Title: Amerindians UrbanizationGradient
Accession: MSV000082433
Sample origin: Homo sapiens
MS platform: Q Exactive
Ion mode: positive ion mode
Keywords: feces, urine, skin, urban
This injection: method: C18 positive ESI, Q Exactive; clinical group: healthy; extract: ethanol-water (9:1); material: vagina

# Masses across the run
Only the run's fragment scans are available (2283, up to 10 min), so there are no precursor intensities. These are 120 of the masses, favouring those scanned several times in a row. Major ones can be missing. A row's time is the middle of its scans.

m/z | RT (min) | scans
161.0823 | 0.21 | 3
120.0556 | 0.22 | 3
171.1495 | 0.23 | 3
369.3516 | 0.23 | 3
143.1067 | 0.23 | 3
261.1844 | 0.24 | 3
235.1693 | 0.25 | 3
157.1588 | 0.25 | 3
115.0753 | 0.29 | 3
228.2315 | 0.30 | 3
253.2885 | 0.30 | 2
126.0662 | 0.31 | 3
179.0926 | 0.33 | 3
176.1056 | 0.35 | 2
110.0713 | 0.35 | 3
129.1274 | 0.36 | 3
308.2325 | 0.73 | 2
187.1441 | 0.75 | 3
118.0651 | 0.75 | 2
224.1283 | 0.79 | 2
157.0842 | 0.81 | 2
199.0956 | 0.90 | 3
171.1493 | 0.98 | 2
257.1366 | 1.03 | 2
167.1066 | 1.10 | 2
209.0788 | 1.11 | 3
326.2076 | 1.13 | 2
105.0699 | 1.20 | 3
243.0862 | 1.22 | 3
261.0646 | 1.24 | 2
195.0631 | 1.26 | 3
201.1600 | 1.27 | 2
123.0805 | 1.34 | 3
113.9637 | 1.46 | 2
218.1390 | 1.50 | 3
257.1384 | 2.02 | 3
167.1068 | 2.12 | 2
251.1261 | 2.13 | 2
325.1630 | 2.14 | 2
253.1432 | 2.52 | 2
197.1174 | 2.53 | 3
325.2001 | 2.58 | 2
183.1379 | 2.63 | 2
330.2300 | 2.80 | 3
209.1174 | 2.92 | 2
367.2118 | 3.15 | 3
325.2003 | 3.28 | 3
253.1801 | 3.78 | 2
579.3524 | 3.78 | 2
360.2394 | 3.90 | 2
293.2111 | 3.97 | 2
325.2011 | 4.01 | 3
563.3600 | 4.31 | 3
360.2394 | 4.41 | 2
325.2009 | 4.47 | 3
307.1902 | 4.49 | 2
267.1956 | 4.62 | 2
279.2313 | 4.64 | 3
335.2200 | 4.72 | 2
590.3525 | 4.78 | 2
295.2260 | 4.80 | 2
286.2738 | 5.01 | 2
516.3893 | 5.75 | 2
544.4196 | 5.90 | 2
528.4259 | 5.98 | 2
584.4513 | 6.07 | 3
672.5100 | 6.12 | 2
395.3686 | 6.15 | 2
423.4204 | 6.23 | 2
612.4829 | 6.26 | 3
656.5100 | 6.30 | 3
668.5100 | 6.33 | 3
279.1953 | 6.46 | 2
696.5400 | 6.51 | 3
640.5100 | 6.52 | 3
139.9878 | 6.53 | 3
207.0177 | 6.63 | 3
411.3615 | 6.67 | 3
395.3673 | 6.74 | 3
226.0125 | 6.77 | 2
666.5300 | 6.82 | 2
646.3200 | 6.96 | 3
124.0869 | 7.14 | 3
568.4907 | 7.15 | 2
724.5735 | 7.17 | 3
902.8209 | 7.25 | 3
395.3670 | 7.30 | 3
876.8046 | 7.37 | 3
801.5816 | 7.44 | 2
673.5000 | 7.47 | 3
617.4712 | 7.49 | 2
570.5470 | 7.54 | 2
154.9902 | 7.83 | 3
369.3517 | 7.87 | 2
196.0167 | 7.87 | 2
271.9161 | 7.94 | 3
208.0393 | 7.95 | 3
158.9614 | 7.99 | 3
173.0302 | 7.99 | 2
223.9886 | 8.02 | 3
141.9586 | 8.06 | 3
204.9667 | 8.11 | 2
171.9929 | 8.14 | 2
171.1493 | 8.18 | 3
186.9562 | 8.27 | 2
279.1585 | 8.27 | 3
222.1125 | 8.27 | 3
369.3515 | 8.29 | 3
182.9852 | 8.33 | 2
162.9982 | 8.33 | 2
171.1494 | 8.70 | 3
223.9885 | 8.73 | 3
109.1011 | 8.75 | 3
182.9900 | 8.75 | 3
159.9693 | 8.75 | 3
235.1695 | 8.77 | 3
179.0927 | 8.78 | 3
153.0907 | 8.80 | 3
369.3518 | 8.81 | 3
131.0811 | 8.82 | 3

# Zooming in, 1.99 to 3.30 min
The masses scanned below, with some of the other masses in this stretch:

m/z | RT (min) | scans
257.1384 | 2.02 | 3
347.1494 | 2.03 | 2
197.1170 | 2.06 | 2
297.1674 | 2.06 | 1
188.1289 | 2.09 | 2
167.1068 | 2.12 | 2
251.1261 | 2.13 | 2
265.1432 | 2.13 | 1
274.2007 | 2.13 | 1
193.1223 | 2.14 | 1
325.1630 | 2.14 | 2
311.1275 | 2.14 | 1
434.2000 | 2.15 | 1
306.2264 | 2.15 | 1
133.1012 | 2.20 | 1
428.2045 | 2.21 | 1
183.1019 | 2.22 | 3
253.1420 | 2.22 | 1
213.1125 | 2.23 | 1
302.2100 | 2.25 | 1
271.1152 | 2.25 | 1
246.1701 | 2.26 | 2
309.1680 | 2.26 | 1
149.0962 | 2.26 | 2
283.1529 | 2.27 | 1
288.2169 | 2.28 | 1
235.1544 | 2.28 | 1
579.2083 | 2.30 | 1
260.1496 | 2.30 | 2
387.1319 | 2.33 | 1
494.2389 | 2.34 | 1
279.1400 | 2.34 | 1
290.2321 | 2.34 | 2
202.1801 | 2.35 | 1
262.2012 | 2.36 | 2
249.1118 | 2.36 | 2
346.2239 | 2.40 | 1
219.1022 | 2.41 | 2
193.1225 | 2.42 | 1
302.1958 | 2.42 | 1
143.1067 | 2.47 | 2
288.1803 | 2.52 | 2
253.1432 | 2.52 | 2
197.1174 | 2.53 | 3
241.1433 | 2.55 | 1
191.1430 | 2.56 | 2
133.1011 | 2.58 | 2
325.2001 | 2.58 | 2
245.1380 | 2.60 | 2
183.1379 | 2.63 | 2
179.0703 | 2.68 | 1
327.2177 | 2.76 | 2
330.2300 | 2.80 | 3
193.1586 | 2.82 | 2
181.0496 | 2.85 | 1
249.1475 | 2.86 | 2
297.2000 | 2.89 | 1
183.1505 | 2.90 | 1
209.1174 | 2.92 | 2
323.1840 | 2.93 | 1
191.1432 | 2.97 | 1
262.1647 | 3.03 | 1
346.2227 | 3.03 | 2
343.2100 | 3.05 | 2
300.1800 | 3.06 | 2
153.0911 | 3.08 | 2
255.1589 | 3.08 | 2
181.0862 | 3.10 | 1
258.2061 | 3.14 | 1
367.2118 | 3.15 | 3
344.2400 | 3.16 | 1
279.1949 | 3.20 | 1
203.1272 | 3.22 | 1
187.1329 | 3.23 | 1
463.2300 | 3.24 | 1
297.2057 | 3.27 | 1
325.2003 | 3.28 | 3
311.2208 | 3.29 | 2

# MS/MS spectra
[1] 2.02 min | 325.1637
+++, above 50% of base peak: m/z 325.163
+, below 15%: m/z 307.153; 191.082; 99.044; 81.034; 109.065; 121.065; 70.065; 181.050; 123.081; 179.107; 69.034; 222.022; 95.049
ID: Mass differences fit H2O to 307.153. Small ions: 121.065 C8H9O+, 109.065 C7H9O+, 95.049 C6H7O+, 81.034 C5H5O+, 70.065 C4H8N+, 69.034 C4H5O+. Formula: undetermined. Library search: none.

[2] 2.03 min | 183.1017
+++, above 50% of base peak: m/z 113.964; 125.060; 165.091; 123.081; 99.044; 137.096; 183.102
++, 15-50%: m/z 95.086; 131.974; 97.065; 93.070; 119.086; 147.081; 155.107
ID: C10H15O3+; most likely C10H14O3 as [M+H]+. No structure assigned. (p = 0.83).
Annotated peaks: 93.070 = C7H9+ (loss of C3H6O3); 95.086 = C7H11+ (loss of C3H4O3); 97.065 = C6H9O+ (loss of C4H6O2); 99.044 = C5H7O2+ (loss of C5H8O); 119.086 = C9H11+ (loss of CH2O2 + H2O); 125.060 = C7H9O2+ (loss of C3H6O); 137.096 = C9H13O+ (loss of CH2O2); 147.081 = C10H11O+ (loss of 2 H2O); 155.107 = C9H15O2+ (loss of CO); 165.091 = C10H13O2+ (loss of H2O); 183.102 = C10H15O3+ (precursor)

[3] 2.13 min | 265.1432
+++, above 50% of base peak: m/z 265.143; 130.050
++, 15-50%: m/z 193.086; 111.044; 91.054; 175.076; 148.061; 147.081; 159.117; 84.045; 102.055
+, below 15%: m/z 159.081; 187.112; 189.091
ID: C15H21O4+; most likely C15H20O4 as [M+H]+. No structure assigned. (p = 0.85).
Annotated peaks: 91.054 = C7H7+; 111.044 = C6H7O2+; 147.081 = C10H11O+; 159.081 = C11H11O+; 159.117 = C12H15+; 175.076 = C11H11O2+ (loss of C4H10O2); 187.112 = C13H15O+ (loss of C2H6O3); 189.091 = C12H13O2+ (loss of C3H8O2); 193.086 = C11H13O3+ (loss of C4H8O); 265.143 = C15H21O4+ (precursor)

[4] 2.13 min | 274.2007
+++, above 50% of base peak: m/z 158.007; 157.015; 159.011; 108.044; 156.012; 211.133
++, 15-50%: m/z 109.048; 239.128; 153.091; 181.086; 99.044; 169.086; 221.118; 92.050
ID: Ion formula probably C14H28NO4+. This scan alone may not settle the call. Much of the strong signal is not assigned to this ion.

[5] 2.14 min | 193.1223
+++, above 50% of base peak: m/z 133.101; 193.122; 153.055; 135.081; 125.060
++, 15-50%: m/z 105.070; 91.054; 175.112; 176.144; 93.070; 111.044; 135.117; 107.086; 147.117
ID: Mass differences fit H2O to 175.112, CH2O2 to 147.117, C5H8 to 125.060. Small ions: 147.117 C11H15+, 135.117 C10H15+, 135.081 C9H11O+, 125.060 C7H9O2+, 111.044 C6H7O2+, 107.086 C8H11+, 105.070 C8H9+, 93.070 C7H9+, 91.054 C7H7+. Formula: undetermined. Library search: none.

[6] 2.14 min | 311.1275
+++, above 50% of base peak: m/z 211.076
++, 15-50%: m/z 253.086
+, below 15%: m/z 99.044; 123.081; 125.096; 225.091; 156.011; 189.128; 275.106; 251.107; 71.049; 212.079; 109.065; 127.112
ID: Composition C19H19O4+; not identified further. (p = 0.93).
Annotated peaks: 71.049 = C4H7O+; 99.044 = C5H7O2+; 109.065 = C7H9O+; 211.076 = C14H11O2+; 225.091 = C15H13O2+ (loss of C4H6O2); 251.107 = C17H15O2+ (loss of C2H4O2); 253.086 = C16H13O3+ (loss of C3H6O); 275.106 = C19H15O2+ (loss of 2 H2O)

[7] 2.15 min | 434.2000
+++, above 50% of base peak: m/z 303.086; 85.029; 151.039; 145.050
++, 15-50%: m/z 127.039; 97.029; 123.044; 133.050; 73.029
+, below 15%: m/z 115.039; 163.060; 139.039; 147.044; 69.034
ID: Tentatively OCC1OC(OC2C(O)COC(OCCc3ccccc3)C2O)C(O)C(O)C1O or a related isomer (C19H28O10, [M+NH4]+). (p = 0.51). Class: Organooxygen compounds.
Annotated peaks: 69.034 = C4H5O+; 73.029 = C3H5O2+; 85.029 = C4H5O2+; 97.029 = C5H5O2+; 115.039 = C5H7O3+; 123.044 = C7H7O2+; 127.039 = C6H7O3+; 133.050 = C5H9O4+; 139.039 = C7H7O3+; 145.050 = C6H9O4+; 147.044 = C9H7O2+; 151.039 = C8H7O3+; 163.060 = C6H11O5+; 303.086 = C16H15O6+

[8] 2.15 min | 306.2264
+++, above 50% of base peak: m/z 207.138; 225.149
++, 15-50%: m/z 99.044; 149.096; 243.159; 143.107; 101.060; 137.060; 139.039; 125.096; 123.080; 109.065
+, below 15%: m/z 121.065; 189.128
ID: C15H32NO5+; most likely C15H28O5 as [M+NH4]+. No structure assigned. This scan alone may not settle the call. (p = 0.77).
Annotated peaks: 99.044 = C5H7O2+; 101.060 = C5H9O2+; 109.065 = C7H9O+; 121.065 = C8H9O+; 137.060 = C8H9O2+; 139.039 = C7H7O3+; 143.107 = C8H15O2+; 149.096 = C10H13O+; 189.128 = C13H17O+; 207.138 = C13H19O2+; 225.149 = C13H21O3+; 243.159 = C13H23O4+

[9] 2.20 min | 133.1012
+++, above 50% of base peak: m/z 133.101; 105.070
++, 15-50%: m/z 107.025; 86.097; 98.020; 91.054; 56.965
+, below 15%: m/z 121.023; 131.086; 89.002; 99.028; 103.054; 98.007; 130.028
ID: Mass differences fit C2H4 to 105.070, C3H6 to 91.054. Small ions: 131.086 C10H11+, 105.070 C8H9+, 103.054 C8H7+, 91.054 C7H7+. Formula: undetermined. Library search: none.

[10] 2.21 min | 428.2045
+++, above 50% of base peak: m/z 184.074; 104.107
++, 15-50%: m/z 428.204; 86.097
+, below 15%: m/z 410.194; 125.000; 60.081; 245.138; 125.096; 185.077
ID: Likely the lipid LPC 9:1;O2 (C17H34NO9P, [M+H]+). (p = 0.78).
Annotated peaks: 86.097 = C5H12N+; 104.107 = C5H14NO+; 125.000 = C2H6O4P+; 184.074 = C5H15NO4P+; 410.194 = C17H33NO8P+ (loss of H2O); 428.204 = C17H35NO9P+ (precursor)

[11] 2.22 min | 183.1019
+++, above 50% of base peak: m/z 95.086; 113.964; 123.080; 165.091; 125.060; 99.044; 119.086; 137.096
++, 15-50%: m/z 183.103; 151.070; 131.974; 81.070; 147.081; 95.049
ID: Mass differences fit H2O to 165.091, 2 H2O to 147.081, CH2O2 to 137.096, CH2O2 + H2O to 119.086. Small ions: 137.096 C9H13O+, 125.060 C7H9O2+, 119.086 C9H11+, 99.044 C5H7O2+, 95.086 C7H11+, 95.049 C6H7O+, 81.070 C6H9+. Formula: undetermined. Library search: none.

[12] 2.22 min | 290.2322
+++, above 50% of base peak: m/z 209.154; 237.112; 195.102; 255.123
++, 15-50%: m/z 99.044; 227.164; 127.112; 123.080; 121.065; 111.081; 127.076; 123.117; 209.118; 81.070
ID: Ion formula probably C15H32NO4+. (p = 0.61).
Annotated peaks: 81.070 = C6H9+; 99.044 = C5H7O2+; 111.081 = C7H11O+; 121.065 = C8H9O+; 123.117 = C9H15+; 127.076 = C7H11O2+; 127.112 = C8H15O+; 209.154 = C13H21O2+; 227.164 = C13H23O3+

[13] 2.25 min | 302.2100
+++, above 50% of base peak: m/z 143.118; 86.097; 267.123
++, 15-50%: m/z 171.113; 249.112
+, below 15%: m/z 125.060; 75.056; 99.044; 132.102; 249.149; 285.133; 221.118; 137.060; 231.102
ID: Ion formula probably C14H28N3O4+. (p = 0.69).
Annotated peaks: 75.056 = C2H7N2O+; 86.097 = C5H12N+; 99.044 = C5H7O2+; 125.060 = C7H9O2+; 132.102 = C6H14NO2+; 137.060 = C8H9O2+; 143.118 = C7H15N2O+; 171.113 = C8H15N2O2+

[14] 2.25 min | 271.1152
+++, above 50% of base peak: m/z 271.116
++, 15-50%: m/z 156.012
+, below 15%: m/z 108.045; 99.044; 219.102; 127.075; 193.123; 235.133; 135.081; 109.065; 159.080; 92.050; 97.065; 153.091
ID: Ion formula probably C11H20NaO6+. Another ion of the same compound would help confirm this.

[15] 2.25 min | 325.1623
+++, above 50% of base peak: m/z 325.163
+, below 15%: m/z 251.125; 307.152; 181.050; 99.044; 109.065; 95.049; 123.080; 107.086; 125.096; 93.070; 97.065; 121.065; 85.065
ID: Mass differences fit H2O to 307.152. Small ions: 121.065 C8H9O+, 109.065 C7H9O+, 107.086 C8H11+, 99.044 C5H7O2+, 95.049 C6H7O+, 93.070 C7H9+, 85.065 C5H9O+. Formula: undetermined. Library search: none.

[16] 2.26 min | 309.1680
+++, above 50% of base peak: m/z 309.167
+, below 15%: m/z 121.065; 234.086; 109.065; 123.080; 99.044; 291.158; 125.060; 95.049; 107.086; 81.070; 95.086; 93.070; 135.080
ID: Mass differences fit H2O to 291.158. Small ions: 125.060 C7H9O2+, 121.065 C8H9O+, 107.086 C8H11+, 99.044 C5H7O2+, 95.086 C7H11+, 95.049 C6H7O+, 93.070 C7H9+, 81.070 C6H9+. Formula: undetermined. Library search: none.

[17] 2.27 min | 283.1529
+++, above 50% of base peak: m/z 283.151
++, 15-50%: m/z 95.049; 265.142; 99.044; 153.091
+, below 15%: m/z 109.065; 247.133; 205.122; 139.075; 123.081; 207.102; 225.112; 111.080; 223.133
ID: Mass differences fit H2O to 265.142, 2 H2O to 247.133. Small ions: 111.080 C7H11O+, 109.065 C7H9O+, 99.044 C5H7O2+, 95.049 C6H7O+. Formula: undetermined. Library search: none.

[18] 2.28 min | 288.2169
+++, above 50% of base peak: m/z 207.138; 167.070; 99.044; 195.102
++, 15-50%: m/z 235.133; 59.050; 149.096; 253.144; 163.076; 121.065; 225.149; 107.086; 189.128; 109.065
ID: C15H30NO4+; most likely C15H26O4 as [M+NH4]+. No structure assigned. This scan alone may not settle the call. (p = 0.75).
Annotated peaks: 59.050 = C3H7O+; 99.044 = C5H7O2+; 107.086 = C8H11+; 109.065 = C7H9O+; 121.065 = C8H9O+; 149.096 = C10H13O+; 189.128 = C13H17O+; 207.138 = C13H19O2+; 225.149 = C13H21O3+

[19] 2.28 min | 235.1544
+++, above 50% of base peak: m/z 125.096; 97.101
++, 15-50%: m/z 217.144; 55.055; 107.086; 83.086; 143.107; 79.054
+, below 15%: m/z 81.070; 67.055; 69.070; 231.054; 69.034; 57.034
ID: Tentatively the lipid MG 8:0;O (C11H22O5, [M+H]+). (p = 0.76).
Annotated peaks: 55.055 = C4H7+; 57.034 = C3H5O+; 67.055 = C5H7+; 69.034 = C4H5O+; 69.070 = C5H9+; 79.054 = C6H7+; 81.070 = C6H9+; 83.086 = C6H11+; 97.101 = C7H13+; 107.086 = C8H11+; 143.107 = C8H15O2+ (loss of C3H8O3); 217.144 = C11H21O4+ (loss of H2O)

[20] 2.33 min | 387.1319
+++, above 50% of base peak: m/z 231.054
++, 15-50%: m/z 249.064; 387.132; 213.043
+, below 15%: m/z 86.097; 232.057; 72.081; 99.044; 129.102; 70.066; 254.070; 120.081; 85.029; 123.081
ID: Small ions: 86.097 C5H12N+. Ranked ion formulas (unconfirmed): C21H20N2NaO4+ 0.10. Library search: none.

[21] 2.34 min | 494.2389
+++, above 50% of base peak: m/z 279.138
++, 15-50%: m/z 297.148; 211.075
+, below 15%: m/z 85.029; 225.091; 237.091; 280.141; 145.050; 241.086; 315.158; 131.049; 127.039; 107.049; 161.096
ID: C25H36NO9+; most likely C25H32O9 as [M+NH4]+. No structure assigned. Much of the strong signal is not assigned to this ion.

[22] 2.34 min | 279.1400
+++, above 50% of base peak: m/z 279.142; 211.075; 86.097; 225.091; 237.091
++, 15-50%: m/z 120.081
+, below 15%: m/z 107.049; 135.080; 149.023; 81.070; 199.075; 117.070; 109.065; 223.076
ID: Small ions: 117.070 C9H9+, 109.065 C7H9O+, 107.049 C7H7O+, 81.070 C6H9+. Formula: undetermined. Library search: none.

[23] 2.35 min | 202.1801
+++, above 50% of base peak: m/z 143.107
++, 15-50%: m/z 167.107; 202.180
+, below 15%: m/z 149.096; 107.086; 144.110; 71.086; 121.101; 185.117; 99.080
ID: Likely Hexanoylcholine, CCCCCC(=O)OCC[N+](C)(C)C (C11H24NO2, [M]+). (p = 0.72). Class: Organonitrogen compounds.
Chance of each structure for C11H24NO2 [M]+: Hexanoylcholine, CCCCCC(=O)OCC[N+](C)(C)C (72%); not listed (28%)
Annotated peaks: 107.086 = C8H11+; 143.107 = C8H15O2+ (loss of C3H9N); 202.180 = C11H24NO2+ (precursor)

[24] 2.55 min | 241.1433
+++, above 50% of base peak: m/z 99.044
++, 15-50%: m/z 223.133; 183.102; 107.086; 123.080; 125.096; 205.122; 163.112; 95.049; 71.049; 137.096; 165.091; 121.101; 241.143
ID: Composition C13H21O4+; not identified further. (p = 0.98).
Annotated peaks: 71.049 = C4H7O+; 95.049 = C6H7O+; 99.044 = C5H7O2+; 107.086 = C8H11+; 137.096 = C9H13O+; 163.112 = C11H15O+ (loss of C2H6O3); 165.091 = C10H13O2+ (loss of C3H8O2); 183.102 = C10H15O3+ (loss of C3H6O); 205.122 = C13H17O2+ (loss of 2 H2O); 223.133 = C13H19O3+ (loss of H2O); 241.143 = C13H21O4+ (precursor)

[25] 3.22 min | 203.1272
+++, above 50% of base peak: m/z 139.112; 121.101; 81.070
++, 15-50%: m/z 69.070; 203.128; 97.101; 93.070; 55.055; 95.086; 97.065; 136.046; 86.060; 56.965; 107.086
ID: C10H19O4+; most likely C10H18O4 as [M+H]+. No structure assigned. (p = 0.94). Class: Fatty Acyls.
Chance of each structure for C10H18O4 [M+H]+: Sebacic acid, O=C(O)CCCCCCCCC(=O)O (49%); not listed (51%)
Annotated peaks: 55.055 = C4H7+; 69.070 = C5H9+; 81.070 = C6H9+; 93.070 = C7H9+; 95.086 = C7H11+; 97.065 = C6H9O+; 97.101 = C7H13+; 107.086 = C8H11+; 139.112 = C9H15O+ (loss of CH2O2 + H2O); 203.128 = C10H19O4+ (precursor)

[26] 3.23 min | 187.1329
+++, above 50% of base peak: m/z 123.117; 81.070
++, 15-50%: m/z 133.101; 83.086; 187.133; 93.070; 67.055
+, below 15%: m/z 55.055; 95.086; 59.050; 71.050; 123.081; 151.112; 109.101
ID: Level 3: related to the [M+H]+ ion of 3-hydroxy-8-undecenoic acid, CCC=CCCCCC(O)CC(=O)O, with -CH2 (-14.0157 Da). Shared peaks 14, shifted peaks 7. That gives C10H18O3 ([M+H]+). The scaffold is a hypothesis.
Annotated peaks: 55.055 = C4H7+; 59.050 = C3H7O+; 67.055 = C5H7+; 71.050 = C4H7O+; 81.070 = C6H9+; 83.086 = C6H11+; 93.070 = C7H9+; 95.086 = C7H11+ (loss of C3H8O3); 109.101 = C8H13+ (loss of C2H6O3); 123.117 = C9H15+ (loss of CH2O2 + H2O); 151.112 = C10H15O+ (loss of 2 H2O); 187.133 = C10H19O3+ (precursor)

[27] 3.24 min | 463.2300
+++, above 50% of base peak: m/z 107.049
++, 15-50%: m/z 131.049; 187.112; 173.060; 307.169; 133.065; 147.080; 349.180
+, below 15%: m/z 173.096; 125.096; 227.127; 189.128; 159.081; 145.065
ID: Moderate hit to 2-[1,7-bis(4-hydroxyphenyl)heptan-3-yloxy]-6-(hydroxymethyl)oxane-3,4,5-triol, OCC1OC(OC(CCCCc2ccc(O)cc2)CCc2ccc(O)cc2)C(O)C(O)C1O; C25H34O8 as [M+H]+. The formula is firmer than the structure.
Annotated peaks: 107.049 = C7H7O+; 131.049 = C9H7O+; 133.065 = C9H9O+; 145.065 = C10H9O+; 147.080 = C10H11O+; 159.081 = C11H11O+; 173.060 = C11H9O2+; 173.096 = C12H13O+; 187.112 = C13H15O+; 189.128 = C13H17O+; 349.180 = C23H25O3+

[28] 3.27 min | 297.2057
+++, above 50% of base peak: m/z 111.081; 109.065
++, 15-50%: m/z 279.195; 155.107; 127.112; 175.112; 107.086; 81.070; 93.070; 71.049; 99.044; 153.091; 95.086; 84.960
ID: Ion formula probably C17H29O4+. (p = 0.81).
Annotated peaks: 71.049 = C4H7O+; 81.070 = C6H9+; 93.070 = C7H9+; 95.086 = C7H11+; 99.044 = C5H7O2+; 107.086 = C8H11+; 109.065 = C7H9O+; 111.081 = C7H11O+; 127.112 = C8H15O+; 153.091 = C9H13O2+; 155.107 = C9H15O2+; 279.195 = C17H27O3+ (loss of H2O)

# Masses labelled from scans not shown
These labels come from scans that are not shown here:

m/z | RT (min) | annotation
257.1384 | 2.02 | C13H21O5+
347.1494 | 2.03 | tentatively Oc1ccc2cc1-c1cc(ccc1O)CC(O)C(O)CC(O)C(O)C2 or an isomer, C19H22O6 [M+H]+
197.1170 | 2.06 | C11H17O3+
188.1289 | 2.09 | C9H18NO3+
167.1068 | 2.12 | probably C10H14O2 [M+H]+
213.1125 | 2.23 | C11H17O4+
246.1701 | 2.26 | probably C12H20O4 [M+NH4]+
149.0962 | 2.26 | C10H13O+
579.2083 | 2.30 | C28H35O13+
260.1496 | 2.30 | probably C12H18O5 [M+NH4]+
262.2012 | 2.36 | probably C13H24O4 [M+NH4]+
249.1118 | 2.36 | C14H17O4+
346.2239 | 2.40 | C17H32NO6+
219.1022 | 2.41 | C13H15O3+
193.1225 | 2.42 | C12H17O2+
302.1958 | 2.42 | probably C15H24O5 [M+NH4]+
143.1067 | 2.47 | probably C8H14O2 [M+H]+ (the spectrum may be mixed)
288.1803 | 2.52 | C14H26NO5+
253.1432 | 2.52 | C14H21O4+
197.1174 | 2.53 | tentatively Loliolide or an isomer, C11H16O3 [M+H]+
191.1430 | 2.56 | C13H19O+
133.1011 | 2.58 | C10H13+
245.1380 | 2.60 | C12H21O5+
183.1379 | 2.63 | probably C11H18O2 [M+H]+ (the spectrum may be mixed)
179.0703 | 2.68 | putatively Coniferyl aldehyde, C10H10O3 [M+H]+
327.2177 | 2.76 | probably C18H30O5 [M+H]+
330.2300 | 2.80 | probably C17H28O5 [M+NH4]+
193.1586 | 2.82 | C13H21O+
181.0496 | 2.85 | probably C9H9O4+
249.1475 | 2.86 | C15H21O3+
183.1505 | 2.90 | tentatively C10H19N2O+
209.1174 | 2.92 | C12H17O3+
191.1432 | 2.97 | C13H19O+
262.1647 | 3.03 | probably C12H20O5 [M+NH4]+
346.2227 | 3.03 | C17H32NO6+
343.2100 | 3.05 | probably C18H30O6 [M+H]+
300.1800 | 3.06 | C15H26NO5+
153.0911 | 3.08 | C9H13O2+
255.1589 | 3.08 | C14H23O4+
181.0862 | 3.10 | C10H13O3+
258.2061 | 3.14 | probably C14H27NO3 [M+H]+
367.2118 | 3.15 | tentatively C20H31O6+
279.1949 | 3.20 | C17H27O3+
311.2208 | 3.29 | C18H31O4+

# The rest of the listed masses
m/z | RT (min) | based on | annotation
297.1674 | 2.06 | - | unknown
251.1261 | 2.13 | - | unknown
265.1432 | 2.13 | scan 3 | probably C15H20O4 [M+H]+
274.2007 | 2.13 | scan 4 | tentatively C14H28NO4+ (the spectrum may be mixed)
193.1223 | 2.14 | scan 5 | unknown
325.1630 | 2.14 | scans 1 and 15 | unknown
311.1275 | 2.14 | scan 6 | C19H19O4+
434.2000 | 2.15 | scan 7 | tentatively OCC1OC(OC2C(O)COC(OCCc3ccccc3)C2O)C(O)C(O)C1O or an isomer, C19H28O10 [M+NH4]+
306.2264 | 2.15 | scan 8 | probably C15H28O5 [M+NH4]+
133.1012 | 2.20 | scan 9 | unknown
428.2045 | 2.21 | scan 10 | likely LPC 9:1;O2, C17H34NO9P [M+H]+
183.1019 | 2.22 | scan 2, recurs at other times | probably C10H14O3 [M+H]+ (perhaps background, or a peak's tail)
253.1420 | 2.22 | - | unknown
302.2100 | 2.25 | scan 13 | tentatively C14H28N3O4+
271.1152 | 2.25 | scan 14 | tentatively C11H20NaO6+
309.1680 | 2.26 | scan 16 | unknown
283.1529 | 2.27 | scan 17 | unknown
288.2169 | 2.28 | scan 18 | probably C15H26O4 [M+NH4]+
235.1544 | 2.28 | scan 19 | tentatively MG 8:0;O, C11H22O5 [M+H]+
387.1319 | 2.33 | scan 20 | unknown
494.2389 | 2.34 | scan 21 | probably C25H32O9 [M+NH4]+ (the spectrum may be mixed)
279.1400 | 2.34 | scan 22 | unknown
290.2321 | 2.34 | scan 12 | tentatively C15H32NO4+
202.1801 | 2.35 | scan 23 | likely Hexanoylcholine, C11H24NO2 [M]+
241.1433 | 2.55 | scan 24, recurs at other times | C13H21O4+ (perhaps background, or a peak's tail)
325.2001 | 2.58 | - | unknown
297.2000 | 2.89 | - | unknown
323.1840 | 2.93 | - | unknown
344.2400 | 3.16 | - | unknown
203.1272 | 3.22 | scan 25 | probably C10H18O4 [M+H]+
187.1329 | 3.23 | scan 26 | probably C10H18O3 [M+H]+
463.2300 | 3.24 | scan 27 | tentatively 2-[1,7-bis(4-hydroxyphenyl)heptan-3-yloxy]-6-(hydroxymethyl)oxane-3,4,5-triol or an isomer, C25H34O8 [M+H]+
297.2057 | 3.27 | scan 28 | tentatively C17H29O4+
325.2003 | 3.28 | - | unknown